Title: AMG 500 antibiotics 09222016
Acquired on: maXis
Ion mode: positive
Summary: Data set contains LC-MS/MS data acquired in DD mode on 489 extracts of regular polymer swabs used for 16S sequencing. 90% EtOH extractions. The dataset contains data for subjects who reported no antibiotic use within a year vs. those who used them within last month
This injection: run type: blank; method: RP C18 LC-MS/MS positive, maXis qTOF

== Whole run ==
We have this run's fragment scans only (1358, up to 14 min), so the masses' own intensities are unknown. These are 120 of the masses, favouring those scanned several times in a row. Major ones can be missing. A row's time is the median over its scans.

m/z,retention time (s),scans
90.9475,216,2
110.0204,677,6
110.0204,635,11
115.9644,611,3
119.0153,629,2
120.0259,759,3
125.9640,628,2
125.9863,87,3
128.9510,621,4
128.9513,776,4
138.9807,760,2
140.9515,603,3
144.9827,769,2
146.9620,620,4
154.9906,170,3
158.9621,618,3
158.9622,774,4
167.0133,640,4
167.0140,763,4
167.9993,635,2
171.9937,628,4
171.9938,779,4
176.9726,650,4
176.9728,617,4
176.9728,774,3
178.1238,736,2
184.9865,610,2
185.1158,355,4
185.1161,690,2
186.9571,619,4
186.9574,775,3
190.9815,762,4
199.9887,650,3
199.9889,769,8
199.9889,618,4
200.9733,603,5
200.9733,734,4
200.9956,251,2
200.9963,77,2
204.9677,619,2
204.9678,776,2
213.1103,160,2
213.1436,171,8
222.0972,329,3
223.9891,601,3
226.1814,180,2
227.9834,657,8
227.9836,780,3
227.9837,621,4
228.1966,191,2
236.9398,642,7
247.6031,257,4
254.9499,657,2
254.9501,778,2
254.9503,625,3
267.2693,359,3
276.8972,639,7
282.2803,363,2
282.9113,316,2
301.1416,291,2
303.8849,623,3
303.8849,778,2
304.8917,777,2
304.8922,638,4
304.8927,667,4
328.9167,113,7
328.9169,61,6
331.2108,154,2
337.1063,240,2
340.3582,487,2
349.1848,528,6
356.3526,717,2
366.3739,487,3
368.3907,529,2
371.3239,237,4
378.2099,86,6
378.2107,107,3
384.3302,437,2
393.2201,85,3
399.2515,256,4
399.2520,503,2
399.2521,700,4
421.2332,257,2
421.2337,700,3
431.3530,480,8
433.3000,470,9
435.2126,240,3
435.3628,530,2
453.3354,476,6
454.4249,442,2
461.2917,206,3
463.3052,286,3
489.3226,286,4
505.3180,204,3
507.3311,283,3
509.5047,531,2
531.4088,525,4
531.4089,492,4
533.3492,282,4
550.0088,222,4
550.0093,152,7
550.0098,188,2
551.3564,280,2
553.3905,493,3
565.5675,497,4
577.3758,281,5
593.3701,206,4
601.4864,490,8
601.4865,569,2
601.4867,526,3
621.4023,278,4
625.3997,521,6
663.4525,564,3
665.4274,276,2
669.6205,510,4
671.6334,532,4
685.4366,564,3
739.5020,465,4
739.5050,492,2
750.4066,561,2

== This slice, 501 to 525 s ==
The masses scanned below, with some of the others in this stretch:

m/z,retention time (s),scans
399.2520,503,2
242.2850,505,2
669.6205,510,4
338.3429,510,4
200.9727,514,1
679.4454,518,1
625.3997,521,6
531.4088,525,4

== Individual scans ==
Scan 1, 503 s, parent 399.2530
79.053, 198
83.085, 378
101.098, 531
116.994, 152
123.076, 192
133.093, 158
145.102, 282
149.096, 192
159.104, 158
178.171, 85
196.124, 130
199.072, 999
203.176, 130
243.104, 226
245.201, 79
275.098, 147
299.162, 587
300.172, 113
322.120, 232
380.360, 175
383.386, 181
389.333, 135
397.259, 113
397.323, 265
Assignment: Likely Tri(butoxyethyl)phosphate, CCCCOCCOP(=O)(OCCOCCCC)OCCOCCCC or a close isomer (C18H39O7P, [M+H]+).

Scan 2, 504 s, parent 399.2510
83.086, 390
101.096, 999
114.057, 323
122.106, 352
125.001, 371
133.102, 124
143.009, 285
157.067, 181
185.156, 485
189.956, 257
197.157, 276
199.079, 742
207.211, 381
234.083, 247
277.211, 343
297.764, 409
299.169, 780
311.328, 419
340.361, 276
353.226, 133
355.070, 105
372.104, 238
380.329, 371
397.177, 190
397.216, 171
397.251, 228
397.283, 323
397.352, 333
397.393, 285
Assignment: [M+H]+ of C18H39O7P; best candidate, uncertain: Tri(butoxyethyl)phosphate, CCCCOCCOP(=O)(OCCOCCCC)OCCOCCCC. Some main peaks are unassigned, so the spectrum may be mixed.

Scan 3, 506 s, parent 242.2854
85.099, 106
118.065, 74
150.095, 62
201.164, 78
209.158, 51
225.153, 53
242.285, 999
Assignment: The ion is C16H36N+. This scan alone may not settle the call.

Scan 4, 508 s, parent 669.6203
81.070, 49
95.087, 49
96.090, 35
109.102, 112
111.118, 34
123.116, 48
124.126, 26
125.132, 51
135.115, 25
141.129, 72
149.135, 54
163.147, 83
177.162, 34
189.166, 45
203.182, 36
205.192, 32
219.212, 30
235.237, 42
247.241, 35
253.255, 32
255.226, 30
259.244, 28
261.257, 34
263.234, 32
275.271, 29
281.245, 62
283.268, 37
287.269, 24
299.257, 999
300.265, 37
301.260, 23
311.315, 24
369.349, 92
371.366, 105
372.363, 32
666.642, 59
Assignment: Formula candidates: C45H81O3+, score 0.51. Top candidate: [M+H]+ of C45H80O3. If C45H81O3+: assigned product ions: 371.366 C27H47+, 369.349 C27H45+, 299.257 C18H35O3+, 125.132 C9H17+, 123.116 C9H15+, 109.102 C8H13+, 81.070 C6H9+.

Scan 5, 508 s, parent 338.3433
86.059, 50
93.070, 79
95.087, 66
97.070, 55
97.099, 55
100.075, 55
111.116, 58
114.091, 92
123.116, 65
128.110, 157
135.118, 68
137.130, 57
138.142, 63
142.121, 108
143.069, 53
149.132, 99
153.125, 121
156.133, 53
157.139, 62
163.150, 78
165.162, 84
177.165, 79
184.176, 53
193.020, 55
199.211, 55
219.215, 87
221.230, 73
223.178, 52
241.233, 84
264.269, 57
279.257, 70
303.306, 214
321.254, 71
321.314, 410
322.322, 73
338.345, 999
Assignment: Losses from the precursor: H2O + NH3 to 303.306.

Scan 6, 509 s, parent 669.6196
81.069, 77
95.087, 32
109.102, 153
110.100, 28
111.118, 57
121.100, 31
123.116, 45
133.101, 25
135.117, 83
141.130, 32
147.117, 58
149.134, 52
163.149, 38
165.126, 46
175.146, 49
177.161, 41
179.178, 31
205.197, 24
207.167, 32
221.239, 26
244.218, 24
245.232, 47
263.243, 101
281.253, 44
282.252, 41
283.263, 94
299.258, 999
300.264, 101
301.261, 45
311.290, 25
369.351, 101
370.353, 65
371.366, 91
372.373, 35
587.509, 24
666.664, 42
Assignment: Formula candidates: C45H81O3+, score 0.71. Top candidate: [M+H]+ of C45H80O3. If C45H81O3+: fragments: 371.366 C27H47+, 369.351 C27H45+, 299.258 C18H35O3+, 283.263 C18H35O2+, 165.126 C11H17O+, 147.117 C11H15+, 135.117 C10H15+, 123.116 C9H15+, 109.102 C8H13+, 81.069 C6H9+.

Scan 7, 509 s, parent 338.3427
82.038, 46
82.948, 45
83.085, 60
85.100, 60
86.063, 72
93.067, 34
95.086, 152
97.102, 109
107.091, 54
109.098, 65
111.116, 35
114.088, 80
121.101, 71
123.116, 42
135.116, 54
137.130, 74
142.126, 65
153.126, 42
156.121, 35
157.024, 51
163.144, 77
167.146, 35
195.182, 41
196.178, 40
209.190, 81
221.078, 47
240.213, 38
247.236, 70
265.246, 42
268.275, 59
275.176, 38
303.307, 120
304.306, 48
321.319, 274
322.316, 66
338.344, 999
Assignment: The ion is C22H44NO+.

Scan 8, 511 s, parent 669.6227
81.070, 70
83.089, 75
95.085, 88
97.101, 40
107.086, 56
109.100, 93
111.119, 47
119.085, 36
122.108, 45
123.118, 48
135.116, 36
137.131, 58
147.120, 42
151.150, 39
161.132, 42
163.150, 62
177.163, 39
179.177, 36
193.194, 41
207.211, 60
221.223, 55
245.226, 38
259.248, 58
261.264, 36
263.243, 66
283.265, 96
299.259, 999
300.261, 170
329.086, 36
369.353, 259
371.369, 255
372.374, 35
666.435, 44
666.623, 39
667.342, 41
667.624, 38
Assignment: No annotation.

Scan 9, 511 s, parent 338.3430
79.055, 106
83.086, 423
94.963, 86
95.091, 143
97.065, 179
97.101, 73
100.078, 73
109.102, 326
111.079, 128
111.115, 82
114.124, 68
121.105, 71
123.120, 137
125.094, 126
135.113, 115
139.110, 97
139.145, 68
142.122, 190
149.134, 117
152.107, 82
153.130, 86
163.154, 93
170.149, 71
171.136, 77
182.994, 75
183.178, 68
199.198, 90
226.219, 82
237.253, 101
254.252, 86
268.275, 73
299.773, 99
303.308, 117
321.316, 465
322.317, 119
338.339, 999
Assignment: Losses from the precursor: NH3 to 321.316. Formula candidates: C22H44NO+, score 0.73. Top candidate: [M+H]+ of C22H43NO. If C22H44NO+: assigned product ions: 321.316 C22H41O+, 142.122 C8H16NO+, 109.102 C8H13+, 97.101 C7H13+, 97.065 C6H9O+, 83.086 C6H11+, 79.055 C6H7+.

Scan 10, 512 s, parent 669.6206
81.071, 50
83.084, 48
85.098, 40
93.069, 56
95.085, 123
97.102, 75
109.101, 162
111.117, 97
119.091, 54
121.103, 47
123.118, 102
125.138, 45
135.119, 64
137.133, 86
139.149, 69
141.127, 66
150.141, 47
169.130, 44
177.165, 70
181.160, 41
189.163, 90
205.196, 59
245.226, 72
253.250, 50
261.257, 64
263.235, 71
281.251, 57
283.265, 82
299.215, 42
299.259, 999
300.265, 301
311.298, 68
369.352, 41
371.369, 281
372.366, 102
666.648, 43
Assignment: Formula candidates: C45H81O3+, score 0.51. Top candidate: [M+H]+ of C45H80O3. If C45H81O3+: fragment formulas: 371.369 C27H47+, 369.352 C27H45+, 299.259 C18H35O3+, 261.257 C19H33+, 245.226 C18H29+, 205.196 C15H25+, 189.163 C14H21+, 141.127 C9H17O+, 139.149 C10H19+, 137.133 C10H17+, 111.117 C8H15+, 109.101 C8H13+, 97.102 C7H13+, 95.085 C7H11+, 93.069 C7H9+, 83.084 C6H11+.

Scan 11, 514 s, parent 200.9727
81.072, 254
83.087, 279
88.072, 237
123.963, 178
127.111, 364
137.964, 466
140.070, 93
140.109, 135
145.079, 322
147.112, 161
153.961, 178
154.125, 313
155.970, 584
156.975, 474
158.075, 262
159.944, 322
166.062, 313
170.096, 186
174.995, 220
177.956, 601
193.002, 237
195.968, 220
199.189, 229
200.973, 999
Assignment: No confident match or formula.

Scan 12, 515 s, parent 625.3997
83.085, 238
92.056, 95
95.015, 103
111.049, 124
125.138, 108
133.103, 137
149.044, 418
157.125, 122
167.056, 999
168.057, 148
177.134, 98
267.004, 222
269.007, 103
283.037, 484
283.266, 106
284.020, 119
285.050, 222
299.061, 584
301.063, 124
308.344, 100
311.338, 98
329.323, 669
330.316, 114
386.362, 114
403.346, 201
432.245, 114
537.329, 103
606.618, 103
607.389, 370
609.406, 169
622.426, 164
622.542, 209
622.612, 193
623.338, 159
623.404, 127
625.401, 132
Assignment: Losses from the precursor: H2O to 607.389.

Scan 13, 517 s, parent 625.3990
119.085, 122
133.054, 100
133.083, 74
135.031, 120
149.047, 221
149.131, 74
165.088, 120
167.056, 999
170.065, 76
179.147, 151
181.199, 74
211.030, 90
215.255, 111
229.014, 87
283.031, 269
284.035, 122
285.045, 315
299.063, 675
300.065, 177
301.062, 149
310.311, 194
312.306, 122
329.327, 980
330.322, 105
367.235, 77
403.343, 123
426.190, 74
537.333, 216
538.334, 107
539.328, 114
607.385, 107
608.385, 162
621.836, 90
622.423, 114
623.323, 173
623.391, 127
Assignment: Losses from the precursor: H2O to 607.385.

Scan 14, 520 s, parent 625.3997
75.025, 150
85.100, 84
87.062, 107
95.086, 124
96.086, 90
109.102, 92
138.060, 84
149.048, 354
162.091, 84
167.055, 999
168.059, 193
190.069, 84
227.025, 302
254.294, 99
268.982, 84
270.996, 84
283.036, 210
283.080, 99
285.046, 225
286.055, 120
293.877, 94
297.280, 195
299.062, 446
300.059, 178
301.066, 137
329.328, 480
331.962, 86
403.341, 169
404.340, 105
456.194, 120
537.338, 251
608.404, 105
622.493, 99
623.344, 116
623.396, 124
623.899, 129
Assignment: Unknown.

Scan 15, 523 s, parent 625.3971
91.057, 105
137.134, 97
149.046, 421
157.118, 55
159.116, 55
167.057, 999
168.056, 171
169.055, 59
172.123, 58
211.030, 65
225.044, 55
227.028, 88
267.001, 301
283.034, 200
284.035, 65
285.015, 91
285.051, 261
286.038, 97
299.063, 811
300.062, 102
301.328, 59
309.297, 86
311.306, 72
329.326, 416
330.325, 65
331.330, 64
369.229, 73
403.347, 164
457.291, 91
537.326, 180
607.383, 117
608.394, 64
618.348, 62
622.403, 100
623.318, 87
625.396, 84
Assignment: Losses from the precursor: H2O to 607.383.

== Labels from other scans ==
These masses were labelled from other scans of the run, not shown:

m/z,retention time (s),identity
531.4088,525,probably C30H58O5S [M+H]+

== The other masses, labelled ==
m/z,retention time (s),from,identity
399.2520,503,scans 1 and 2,"likely Tri(butoxyethyl)phosphate or an isomer, C18H39O7P [M+H]+, usually a lab contaminant"
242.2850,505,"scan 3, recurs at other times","probably C16H36N+ (perhaps background, or a peak's tail)"
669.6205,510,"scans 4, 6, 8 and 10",unlabelled
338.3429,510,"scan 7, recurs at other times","probably C22H44NO+ (perhaps background, or a peak's tail)"
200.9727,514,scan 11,unlabelled
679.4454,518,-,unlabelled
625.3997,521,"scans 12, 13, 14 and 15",unlabelled